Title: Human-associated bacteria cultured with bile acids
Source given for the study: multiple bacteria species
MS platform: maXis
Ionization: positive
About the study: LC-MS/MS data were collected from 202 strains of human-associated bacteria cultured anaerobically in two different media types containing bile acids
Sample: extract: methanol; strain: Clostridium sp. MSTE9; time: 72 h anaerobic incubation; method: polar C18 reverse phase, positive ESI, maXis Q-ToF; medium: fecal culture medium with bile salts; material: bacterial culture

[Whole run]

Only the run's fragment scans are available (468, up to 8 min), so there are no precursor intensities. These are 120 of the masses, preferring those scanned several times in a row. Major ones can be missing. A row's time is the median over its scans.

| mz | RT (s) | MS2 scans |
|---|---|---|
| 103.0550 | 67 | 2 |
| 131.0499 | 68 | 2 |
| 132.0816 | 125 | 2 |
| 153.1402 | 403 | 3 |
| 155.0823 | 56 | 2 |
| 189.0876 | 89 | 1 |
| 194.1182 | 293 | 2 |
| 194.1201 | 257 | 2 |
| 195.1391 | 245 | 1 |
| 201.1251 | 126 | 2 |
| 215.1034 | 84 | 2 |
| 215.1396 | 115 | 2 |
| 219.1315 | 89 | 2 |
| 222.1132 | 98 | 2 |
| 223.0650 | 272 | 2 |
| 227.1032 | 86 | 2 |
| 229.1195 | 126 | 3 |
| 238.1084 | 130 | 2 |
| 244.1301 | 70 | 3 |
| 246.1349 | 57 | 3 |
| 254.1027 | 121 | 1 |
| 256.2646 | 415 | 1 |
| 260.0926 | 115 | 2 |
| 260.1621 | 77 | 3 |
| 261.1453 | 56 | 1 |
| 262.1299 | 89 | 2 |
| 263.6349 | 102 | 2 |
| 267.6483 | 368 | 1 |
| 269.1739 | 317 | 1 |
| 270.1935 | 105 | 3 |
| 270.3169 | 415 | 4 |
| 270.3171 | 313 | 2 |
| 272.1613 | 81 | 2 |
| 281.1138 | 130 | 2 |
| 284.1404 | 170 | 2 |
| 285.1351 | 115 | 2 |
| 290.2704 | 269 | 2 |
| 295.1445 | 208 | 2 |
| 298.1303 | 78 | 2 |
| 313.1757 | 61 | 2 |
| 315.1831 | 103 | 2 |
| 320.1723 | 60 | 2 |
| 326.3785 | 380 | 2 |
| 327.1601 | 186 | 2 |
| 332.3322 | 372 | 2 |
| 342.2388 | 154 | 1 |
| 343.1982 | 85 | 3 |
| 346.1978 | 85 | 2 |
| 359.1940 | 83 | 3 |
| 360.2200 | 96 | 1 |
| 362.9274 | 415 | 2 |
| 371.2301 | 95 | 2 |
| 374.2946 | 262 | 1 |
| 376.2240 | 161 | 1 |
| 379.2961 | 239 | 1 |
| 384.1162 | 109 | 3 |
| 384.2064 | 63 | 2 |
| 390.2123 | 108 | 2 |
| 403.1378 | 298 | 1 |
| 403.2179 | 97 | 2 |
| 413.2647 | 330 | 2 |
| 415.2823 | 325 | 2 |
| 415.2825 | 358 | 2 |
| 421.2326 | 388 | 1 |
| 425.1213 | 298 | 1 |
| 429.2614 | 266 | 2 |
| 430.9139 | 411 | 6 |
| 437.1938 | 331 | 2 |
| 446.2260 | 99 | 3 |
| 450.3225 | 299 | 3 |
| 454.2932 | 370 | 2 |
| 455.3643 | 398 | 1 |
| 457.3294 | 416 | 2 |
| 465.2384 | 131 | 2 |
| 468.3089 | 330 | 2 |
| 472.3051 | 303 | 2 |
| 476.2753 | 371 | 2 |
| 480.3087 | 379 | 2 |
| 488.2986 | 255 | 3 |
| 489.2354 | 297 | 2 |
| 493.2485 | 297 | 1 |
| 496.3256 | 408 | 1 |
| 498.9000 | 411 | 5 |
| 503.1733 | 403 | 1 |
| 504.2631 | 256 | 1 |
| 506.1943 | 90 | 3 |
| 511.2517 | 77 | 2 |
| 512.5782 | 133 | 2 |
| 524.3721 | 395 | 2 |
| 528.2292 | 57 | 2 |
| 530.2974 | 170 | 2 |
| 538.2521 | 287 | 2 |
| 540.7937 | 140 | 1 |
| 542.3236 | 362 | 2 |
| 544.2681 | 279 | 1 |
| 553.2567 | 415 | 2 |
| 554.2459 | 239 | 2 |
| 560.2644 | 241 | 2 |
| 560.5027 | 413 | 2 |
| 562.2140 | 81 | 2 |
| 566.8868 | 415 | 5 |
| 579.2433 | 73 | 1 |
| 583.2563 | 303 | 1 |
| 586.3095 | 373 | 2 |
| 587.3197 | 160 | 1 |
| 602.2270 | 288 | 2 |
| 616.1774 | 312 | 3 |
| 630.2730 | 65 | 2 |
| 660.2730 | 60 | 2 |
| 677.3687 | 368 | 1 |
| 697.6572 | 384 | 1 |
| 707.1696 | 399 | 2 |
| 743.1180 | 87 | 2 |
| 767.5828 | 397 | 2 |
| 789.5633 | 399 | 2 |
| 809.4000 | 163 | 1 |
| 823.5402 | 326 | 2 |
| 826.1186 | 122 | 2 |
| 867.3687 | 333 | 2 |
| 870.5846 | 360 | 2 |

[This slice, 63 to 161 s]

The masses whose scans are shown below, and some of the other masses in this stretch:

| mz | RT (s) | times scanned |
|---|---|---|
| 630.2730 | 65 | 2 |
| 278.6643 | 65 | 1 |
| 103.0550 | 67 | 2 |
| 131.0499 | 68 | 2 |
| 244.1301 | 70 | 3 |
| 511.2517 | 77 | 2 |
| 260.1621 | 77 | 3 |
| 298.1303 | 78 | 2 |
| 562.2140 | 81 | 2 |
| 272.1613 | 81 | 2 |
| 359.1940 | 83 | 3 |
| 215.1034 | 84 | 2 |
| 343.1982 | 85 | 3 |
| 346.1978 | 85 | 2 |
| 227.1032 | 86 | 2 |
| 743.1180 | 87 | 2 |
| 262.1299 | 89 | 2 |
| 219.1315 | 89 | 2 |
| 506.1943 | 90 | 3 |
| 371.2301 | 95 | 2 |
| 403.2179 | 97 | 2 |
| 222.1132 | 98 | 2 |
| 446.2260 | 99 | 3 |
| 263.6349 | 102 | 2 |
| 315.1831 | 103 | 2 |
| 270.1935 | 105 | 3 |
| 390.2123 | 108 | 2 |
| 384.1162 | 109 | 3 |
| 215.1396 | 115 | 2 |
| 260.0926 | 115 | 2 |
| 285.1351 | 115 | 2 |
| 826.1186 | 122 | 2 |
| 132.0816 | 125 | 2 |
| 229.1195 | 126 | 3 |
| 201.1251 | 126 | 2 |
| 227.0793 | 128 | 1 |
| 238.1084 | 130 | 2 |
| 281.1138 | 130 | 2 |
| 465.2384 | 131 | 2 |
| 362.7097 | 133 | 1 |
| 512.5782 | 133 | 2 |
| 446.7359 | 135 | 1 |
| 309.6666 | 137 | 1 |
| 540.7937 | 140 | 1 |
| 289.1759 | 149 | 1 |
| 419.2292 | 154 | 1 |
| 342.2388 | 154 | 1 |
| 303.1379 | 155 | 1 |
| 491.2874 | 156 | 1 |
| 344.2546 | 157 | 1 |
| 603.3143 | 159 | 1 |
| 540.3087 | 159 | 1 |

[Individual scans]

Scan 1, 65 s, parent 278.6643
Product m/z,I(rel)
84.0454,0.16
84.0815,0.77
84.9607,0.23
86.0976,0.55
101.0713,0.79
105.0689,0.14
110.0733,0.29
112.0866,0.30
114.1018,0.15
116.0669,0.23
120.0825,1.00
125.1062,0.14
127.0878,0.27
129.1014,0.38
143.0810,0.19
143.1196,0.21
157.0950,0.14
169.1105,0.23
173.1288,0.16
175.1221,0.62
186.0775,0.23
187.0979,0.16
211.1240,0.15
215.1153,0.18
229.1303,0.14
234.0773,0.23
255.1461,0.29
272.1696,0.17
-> No annotation.

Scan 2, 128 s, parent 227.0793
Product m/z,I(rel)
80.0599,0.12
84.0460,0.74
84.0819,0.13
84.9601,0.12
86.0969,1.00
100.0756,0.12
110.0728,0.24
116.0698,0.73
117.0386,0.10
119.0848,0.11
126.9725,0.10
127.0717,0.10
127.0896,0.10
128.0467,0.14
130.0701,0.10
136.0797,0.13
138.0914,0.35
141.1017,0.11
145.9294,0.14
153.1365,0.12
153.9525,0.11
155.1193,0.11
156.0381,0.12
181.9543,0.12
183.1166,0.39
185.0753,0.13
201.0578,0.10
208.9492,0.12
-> Ion formula probably C11H12N2NaO2+. The call may need more than this one scan.

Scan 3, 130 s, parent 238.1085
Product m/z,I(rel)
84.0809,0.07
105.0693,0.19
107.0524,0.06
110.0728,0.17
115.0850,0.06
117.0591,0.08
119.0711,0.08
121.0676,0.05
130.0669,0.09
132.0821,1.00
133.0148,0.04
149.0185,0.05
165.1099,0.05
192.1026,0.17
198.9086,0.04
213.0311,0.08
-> Likely formula C12H15NO4 ([M+H]+, ion C12H16NO4+).
Peaks: 192.1026 C11H14NO2+; 132.0821 C9H10N+; 130.0669 C9H8N+; 119.0711 C5H11O3+; 84.0809 C5H10N+

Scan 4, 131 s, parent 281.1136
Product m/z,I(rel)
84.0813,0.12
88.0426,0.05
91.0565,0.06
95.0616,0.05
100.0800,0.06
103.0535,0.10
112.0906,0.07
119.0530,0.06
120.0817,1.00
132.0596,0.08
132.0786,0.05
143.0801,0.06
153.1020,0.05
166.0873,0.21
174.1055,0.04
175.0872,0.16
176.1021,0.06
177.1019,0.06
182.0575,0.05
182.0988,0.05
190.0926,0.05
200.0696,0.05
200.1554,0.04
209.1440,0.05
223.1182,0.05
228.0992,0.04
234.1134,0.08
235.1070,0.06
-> [M+H]+ of C13H16N2O5; a weak lead is Asp-Phe, NC(CC(=O)O)C(=O)NC(Cc1ccccc1)C(=O)O or something close to it. Likely class: Carboxylic acids and derivatives.
Peaks: 175.0872 C10H11N2O+; 166.0873 C9H12NO2+; 120.0817 C8H10N+; 95.0616 C5H7N2+; 84.0813 C5H10N+

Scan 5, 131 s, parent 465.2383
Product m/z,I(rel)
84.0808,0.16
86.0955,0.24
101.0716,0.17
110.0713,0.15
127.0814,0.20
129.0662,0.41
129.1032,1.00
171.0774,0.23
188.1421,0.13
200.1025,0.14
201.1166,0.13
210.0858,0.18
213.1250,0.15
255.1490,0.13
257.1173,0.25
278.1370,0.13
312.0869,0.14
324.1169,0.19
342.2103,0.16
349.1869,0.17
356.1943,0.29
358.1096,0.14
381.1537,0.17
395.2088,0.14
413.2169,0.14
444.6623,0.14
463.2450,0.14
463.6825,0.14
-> By mass alone: 129.0662 C5H9N2O2+, 110.0713 C5H8N3+, 101.0716 C4H9N2O+, 84.0808 C5H10N+. Possible markers: 84.0808 (lysine or pipecolate immonium).

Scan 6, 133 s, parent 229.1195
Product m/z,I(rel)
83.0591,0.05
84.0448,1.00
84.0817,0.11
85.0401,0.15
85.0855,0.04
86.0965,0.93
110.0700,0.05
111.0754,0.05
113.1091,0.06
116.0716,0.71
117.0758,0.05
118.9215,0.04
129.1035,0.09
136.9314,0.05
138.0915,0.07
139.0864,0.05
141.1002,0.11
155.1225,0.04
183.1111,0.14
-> Likely formula C10H16N2O4 ([M+H]+, ion C10H17N2O4+).
Peaks: 139.0864 C7H11N2O+; 138.0915 C8H12NO+; 129.1035 C6H13N2O+; 116.0716 C5H10NO2+; 113.1091 C6H13N2+; 86.0965 C5H12N+; 85.0401 C3H5N2O+; 84.0817 C5H10N+; 84.0448 C4H6NO+

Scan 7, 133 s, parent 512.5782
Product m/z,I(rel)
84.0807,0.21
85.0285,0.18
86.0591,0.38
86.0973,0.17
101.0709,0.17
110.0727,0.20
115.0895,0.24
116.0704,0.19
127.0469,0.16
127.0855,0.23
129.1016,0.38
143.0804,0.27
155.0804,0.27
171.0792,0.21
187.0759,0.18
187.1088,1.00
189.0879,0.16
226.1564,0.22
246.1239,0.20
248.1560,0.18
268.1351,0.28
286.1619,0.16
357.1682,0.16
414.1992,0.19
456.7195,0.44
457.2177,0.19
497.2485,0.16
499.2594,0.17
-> By mass alone: 116.0704 C5H10NO2+, 101.0709 C4H9N2O+, 86.0973 C5H12N+, 85.0285 C4H5O2+, 84.0807 C5H10N+. Possible markers: 86.0973 (leucine or isoleucine immonium), 84.0807 (lysine or pipecolate immonium).

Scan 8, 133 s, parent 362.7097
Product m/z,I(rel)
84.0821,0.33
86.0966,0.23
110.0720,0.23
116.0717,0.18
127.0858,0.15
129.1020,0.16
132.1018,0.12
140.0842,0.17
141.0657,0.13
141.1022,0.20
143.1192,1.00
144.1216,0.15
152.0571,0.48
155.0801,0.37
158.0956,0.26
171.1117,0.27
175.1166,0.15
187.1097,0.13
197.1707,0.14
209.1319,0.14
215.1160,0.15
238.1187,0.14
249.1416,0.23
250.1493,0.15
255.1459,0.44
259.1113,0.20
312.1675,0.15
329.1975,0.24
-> By mass alone: 143.1192 C7H15N2O+, 116.0717 C5H10NO2+, 86.0966 C5H12N+, 84.0821 C5H10N+. Possible markers: 86.0966 (leucine or isoleucine immonium), 84.0821 (lysine or pipecolate immonium).

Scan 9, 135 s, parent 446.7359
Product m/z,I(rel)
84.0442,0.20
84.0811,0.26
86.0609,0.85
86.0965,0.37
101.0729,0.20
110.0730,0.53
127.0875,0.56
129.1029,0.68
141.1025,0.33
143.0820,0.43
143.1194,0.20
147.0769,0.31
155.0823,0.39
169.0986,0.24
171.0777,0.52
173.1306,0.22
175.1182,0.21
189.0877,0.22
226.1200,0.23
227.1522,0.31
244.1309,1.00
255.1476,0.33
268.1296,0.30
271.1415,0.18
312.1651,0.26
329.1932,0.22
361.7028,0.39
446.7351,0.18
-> By mass alone: 147.0769 C5H11N2O3+, 143.1194 C7H15N2O+, 143.0820 C6H11N2O2+, 86.0965 C5H12N+, 86.0609 C4H8NO+, 84.0811 C5H10N+, 84.0442 C4H6NO+. Possible markers: 86.0965 (leucine or isoleucine immonium), 84.0811 (lysine or pipecolate immonium), 84.0442 (glutamate or glutamine fragment).

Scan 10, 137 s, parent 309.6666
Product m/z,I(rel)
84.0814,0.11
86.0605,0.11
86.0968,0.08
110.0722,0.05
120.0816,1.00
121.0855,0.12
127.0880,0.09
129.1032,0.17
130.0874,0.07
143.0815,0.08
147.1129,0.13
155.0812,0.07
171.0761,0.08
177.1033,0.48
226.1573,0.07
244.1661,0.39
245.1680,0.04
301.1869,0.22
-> By mass alone: 86.0968 C5H12N+, 86.0605 C4H8NO+, 84.0814 C5H10N+.

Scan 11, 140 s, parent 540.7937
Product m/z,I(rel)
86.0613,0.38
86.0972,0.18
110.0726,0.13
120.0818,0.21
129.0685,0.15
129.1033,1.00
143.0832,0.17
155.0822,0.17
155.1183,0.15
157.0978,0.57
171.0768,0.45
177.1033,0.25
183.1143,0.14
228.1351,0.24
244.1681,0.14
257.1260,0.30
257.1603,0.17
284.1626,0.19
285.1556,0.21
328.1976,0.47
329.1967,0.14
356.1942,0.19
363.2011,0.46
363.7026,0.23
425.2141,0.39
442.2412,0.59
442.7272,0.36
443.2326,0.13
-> By mass alone: 120.0818 C8H10N+, 86.0972 C5H12N+, 86.0613 C4H8NO+. Possible markers: 120.0818 (phenylalanine immonium), 86.0972 (leucine or isoleucine immonium).

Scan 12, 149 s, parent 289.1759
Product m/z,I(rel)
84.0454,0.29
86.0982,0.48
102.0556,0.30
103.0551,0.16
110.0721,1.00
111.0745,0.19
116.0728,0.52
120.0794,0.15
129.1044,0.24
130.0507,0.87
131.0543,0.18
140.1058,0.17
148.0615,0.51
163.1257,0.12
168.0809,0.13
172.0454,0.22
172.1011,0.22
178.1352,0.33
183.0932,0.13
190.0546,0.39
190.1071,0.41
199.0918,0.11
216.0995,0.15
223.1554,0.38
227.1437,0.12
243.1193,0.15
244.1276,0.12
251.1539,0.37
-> The ion is C13H25N2O5+. This scan alone may not settle the call.

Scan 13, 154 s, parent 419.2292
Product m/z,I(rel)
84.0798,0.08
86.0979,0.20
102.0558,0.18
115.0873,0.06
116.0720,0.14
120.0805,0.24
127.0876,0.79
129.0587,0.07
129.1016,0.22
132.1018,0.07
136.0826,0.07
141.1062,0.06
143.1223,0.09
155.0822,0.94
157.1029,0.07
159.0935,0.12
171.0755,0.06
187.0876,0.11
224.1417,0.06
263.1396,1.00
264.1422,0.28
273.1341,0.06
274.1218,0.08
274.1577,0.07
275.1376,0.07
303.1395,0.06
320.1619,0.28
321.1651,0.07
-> Likely formula C21H30N4O5 ([M+H]+, ion C21H31N4O5+).
Ranked candidates for C21H30N4O5 [M+H]+: CC(C)C(N)C(=O)NCC(=O)N1CCCC1C(=O)NC(Cc1ccccc1)C(=O)O (in silico) 20%; something else 80%
Peaks: 320.1619 C16H22N3O4+; 275.1376 C10H19N4O5+; 274.1577 C15H20N3O2+; 263.1396 C14H19N2O3+; 224.1417 C11H18N3O2+; 187.0876 C11H11N2O+; 159.0935 C10H11N2+; 157.1029 C12H13+; 155.0822 C7H11N2O2+; 132.1018 C6H14NO2+; 127.0876 C6H11N2O+; 120.0805 C8H10N+; 116.0720 C5H10NO2+; 115.0873 C5H11N2O+; 102.0558 C4H8NO2+; 86.0979 C5H12N+

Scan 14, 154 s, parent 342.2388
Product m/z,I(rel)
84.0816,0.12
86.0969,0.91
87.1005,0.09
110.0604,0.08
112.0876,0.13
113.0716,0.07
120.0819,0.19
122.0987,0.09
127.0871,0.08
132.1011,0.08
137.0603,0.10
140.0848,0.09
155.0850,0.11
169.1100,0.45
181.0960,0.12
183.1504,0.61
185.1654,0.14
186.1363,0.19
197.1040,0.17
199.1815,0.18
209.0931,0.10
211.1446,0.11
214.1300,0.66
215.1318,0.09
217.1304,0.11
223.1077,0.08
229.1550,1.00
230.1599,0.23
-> Likely formula C17H31N3O4 ([M+H]+, ion C17H32N3O4+).
Ranked candidates for C17H31N3O4 [M+H]+: diprotin A, CCC(C)C(N)C(=O)N1CCCC1C(=O)NC(C(=O)O)C(C)CC 20%; Leu-Pro-Ile, CCC(C)C(NC(=O)C1CCCN1C(=O)C(N)CC(C)C)C(=O)O 4%; something else 76%
Peaks: 229.1550 C11H21N2O3+; 211.1446 C11H19N2O2+; 199.1815 C11H23N2O+; 185.1654 C10H21N2O+; 183.1504 C10H19N2O+; 137.0603 C8H9O2+; 127.0871 C6H11N2O+; 120.0819 C8H10N+; 113.0716 C5H9N2O+; 112.0876 C5H10N3+; 110.0604 C6H8NO+; 86.0969 C5H12N+; 84.0816 C5H10N+

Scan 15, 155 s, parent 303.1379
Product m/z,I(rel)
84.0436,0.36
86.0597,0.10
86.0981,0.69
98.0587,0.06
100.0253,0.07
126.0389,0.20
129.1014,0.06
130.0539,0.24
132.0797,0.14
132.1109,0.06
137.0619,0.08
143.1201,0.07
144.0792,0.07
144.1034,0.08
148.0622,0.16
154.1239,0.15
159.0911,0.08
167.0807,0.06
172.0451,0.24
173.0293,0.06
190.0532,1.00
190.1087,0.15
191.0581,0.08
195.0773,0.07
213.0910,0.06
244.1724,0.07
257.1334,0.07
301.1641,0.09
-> Likely formula C13H22N2O4S ([M+H]+, ion C13H23N2O4S+).
Peaks: 257.1334 C12H21N2O2S+; 213.0910 C6H17N2O4S+; 195.0773 C9H11N2O3+; 190.1087 C8H16NO4+; 190.0532 C7H12NO3S+; 154.1239 C9H16NO+; 148.0622 C5H10NO4+; 144.1034 C7H14NO2+; 130.0539 C8H6N2+•; 126.0389 C6H8NS+; 86.0597 C4H8NO+

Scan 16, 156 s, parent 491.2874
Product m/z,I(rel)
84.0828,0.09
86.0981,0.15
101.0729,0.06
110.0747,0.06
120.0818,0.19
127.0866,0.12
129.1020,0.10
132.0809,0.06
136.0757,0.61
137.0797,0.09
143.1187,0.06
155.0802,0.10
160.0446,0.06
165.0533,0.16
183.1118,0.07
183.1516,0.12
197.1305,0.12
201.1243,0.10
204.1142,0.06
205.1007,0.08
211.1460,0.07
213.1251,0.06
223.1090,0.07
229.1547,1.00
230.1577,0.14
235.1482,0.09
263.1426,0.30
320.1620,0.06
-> Ion formula probably C25H39N4O6+.
Ranked candidates for C25H38N4O6 [M+H]+: tyrosyl-l-valyl-l-prolyl-l-leucine, CC(C)CC(NC(=O)C1CCCN1C(=O)C(NC(=O)C(N)Cc1ccc(O)cc1)C(C)C)C(=O)O 34%; something else 66%
Peaks: 320.1620 C16H22N3O4+; 263.1426 C17H17N3+•; 235.1482 C18H19+; 229.1547 C11H21N2O3+; 223.1090 C11H15N2O3+; 213.1251 C10H17N2O3+; 211.1460 C11H19N2O2+; 204.1142 C11H14N3O+; 201.1243 C9H17N2O3+; 197.1305 C10H17N2O2+; 183.1516 C10H19N2O+; 165.0533 C7H7N3O2+•; 143.1187 C7H15N2O+; 136.0757 C8H10NO+; 132.0809 C9H10N+; 129.1020 C6H13N2O+; 127.0866 C6H11N2O+; 120.0818 C8H10N+

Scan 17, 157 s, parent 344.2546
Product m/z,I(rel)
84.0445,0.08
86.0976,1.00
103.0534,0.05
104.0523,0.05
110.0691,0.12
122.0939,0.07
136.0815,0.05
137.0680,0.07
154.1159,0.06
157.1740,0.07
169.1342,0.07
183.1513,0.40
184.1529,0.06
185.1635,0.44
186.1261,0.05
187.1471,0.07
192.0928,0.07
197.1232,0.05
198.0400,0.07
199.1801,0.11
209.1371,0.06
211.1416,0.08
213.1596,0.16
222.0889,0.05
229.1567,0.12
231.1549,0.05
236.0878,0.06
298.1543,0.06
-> Ion formula probably C17H34N3O4+.
Ranked candidates for C17H33N3O4 [M+H]+: Ile-Ile-Val, CCC(C)C(N)C(=O)NC(C(=O)NC(C(=O)O)C(C)C)C(C)CC 16%; Leu-Ile-Val, CCC(C)C(NC(=O)C(N)CC(C)C)C(=O)NC(C(=O)O)C(C)C 7%; Leu-Val-Ile, CCC(C)C(NC(=O)C(NC(=O)C(N)CC(C)C)C(C)C)C(=O)O 5%; Ile-Leu-Val, CCC(C)C(N)C(=O)NC(CC(C)C)C(=O)NC(C(=O)O)C(C)C 4%; something else 68%
Peaks: 229.1567 C11H21N2O3+; 213.1596 C11H21N2O2+; 183.1513 C10H19N2O+; 169.1342 C9H17N2O+; 122.0939 C3H12N3O2+; 86.0976 C5H12N+; 84.0445 C4H6NO+

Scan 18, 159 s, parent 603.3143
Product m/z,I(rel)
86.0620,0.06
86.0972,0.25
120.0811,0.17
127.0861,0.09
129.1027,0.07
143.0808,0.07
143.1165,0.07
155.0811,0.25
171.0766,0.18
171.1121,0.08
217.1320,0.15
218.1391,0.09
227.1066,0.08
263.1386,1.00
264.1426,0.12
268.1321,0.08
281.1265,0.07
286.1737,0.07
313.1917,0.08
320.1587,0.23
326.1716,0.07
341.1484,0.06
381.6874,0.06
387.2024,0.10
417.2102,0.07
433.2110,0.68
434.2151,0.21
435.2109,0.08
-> Likely formula C29H42N6O8 ([M+H]+, ion C29H43N6O8+).
Peaks: 433.2110 C21H29N4O6+; 341.1484 C14H21N4O6+; 320.1587 C11H22N5O6+; 286.1737 C8H24N5O6+; 218.1391 C10H20NO4+; 171.0766 C7H11N2O3+; 155.0811 C5H9N5O+•; 129.1027 C6H13N2O+; 120.0811 C8H10N+; 86.0972 C5H12N+

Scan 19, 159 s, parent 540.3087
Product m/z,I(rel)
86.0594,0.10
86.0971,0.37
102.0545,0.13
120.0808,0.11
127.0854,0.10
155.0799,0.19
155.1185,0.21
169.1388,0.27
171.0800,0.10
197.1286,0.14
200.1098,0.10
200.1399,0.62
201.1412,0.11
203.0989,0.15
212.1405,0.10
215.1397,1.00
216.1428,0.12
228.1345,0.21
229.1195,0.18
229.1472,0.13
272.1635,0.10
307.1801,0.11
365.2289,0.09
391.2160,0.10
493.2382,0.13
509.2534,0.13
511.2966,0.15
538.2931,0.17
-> By mass alone: 120.0808 C8H10N+, 102.0545 C4H8NO2+, 86.0971 C5H12N+, 86.0594 C4H8NO+. Possible markers: 86.0971 (leucine or isoleucine immonium).

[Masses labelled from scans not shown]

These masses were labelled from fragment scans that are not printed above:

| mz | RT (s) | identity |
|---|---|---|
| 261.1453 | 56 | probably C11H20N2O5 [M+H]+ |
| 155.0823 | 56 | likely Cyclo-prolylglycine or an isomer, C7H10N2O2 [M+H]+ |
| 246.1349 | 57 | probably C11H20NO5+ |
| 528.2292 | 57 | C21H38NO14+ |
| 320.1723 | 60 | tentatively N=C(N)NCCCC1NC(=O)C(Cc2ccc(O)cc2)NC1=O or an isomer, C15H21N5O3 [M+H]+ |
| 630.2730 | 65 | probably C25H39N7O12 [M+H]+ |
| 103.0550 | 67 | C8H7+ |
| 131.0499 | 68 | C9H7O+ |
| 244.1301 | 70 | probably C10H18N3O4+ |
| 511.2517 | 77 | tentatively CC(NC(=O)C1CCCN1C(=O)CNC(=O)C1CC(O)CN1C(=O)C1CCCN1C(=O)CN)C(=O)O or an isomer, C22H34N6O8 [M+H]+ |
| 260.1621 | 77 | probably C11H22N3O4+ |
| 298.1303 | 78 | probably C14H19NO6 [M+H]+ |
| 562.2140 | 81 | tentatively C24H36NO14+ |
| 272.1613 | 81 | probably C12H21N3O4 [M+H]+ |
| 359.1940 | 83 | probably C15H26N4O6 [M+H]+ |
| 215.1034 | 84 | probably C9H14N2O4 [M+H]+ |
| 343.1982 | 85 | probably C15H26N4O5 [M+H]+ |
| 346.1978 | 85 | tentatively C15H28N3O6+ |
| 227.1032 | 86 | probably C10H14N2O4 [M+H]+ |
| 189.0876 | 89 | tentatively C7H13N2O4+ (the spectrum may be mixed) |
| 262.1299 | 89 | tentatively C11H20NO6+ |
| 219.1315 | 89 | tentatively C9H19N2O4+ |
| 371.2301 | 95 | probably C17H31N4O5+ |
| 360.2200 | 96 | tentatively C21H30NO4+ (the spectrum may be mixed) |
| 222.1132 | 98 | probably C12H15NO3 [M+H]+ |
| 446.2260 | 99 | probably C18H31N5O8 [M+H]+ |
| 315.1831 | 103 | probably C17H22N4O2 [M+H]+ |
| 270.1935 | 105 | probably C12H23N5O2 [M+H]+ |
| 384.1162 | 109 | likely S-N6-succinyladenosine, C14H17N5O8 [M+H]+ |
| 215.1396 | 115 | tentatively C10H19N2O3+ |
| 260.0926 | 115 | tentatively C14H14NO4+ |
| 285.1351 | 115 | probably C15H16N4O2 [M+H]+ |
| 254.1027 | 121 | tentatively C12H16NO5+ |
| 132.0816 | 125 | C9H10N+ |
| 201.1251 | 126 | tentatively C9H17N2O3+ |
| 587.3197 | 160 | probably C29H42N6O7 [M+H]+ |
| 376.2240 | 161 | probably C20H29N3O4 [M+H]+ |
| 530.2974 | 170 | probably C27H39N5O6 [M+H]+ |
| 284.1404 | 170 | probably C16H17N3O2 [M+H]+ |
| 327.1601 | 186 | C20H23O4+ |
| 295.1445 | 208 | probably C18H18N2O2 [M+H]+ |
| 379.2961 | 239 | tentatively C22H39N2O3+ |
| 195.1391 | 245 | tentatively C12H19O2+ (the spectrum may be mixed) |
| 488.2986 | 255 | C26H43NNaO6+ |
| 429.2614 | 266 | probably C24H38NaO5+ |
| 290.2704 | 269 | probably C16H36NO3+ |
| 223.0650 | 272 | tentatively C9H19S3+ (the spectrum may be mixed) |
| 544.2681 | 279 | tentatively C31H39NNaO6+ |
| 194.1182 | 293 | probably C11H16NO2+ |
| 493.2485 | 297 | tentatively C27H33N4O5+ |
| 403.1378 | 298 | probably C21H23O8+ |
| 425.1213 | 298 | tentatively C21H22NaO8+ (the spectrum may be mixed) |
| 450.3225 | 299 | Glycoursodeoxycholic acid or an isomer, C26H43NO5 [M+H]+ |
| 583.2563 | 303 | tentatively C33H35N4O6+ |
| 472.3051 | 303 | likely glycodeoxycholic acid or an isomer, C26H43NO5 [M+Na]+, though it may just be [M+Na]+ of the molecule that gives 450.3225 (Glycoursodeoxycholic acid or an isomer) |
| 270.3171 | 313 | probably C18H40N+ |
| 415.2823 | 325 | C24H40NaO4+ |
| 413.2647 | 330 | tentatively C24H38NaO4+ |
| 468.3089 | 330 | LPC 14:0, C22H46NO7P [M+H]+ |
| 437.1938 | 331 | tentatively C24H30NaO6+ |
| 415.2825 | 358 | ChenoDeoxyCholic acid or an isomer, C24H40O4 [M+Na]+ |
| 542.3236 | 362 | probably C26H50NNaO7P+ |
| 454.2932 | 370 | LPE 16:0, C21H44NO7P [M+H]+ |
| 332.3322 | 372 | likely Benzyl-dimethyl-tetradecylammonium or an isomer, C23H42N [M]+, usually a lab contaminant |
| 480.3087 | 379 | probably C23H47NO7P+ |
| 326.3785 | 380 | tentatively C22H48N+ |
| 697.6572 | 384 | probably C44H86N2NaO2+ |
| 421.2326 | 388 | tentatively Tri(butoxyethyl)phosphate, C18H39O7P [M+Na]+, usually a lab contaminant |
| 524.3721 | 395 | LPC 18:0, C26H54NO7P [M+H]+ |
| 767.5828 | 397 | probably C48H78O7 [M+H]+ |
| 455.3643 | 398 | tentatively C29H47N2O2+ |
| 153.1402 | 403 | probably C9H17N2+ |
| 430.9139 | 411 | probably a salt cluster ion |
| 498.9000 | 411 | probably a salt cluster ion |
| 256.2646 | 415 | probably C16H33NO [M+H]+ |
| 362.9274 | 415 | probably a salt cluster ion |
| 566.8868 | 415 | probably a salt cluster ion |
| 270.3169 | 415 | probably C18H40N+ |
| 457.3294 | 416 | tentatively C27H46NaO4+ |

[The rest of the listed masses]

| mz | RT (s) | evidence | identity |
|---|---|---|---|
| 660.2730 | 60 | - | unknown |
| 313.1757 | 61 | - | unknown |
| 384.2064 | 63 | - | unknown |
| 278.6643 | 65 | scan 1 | unknown |
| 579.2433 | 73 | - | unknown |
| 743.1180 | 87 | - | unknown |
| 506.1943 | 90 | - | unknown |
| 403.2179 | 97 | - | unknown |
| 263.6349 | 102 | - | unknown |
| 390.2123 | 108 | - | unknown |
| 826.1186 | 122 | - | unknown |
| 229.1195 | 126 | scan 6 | probably C10H16N2O4 [M+H]+ |
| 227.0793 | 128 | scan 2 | tentatively C11H12N2NaO2+ |
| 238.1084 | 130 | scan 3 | probably C12H15NO4 [M+H]+ |
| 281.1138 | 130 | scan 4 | tentatively Asp-Phe or an isomer, C13H16N2O5 [M+H]+ |
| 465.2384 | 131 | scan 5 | unknown |
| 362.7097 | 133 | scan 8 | unknown |
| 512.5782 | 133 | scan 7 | unknown |
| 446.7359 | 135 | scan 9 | unknown |
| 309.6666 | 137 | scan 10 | unknown |
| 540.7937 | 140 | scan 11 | unknown |
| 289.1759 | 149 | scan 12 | probably C13H25N2O5+ |
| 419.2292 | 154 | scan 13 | probably C21H30N4O5 [M+H]+ |
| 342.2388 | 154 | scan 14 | probably C17H31N3O4 [M+H]+ |
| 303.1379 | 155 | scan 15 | probably C13H22N2O4S [M+H]+ |
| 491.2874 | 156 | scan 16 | tentatively C25H39N4O6+ |
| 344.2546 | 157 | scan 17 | tentatively C17H34N3O4+ |
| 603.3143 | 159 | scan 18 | probably C29H42N6O8 [M+H]+ |
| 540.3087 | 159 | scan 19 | unknown |
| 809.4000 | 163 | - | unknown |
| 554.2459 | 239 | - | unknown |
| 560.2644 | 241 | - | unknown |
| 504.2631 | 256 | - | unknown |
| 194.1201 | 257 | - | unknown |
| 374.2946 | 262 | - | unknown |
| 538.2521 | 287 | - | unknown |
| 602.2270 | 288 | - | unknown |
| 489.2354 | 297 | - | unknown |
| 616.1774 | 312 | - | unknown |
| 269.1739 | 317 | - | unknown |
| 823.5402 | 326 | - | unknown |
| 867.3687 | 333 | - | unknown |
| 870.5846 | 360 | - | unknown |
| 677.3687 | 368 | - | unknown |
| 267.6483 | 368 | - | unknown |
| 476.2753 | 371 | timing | probably [M+Na]+ of the molecule that gives 454.2932 (LPE 16:0) |
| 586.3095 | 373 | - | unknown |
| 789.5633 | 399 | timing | probably [M+Na]+ of the molecule that gives 767.5828 (C48H78O7) |
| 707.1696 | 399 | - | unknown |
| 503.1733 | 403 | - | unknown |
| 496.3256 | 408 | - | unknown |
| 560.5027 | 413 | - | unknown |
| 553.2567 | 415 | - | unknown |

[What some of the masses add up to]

- At 370 s, 2 masses probably come from one molecule, LPE 16:0 (C21H44NO7P): 454.2932 [M+H]+ and 476.2753 [M+Na]+.
- At 397 s, 2 masses probably come from one molecule, C48H78O7: 767.5828 [M+H]+ and 789.5633 [M+Na]+.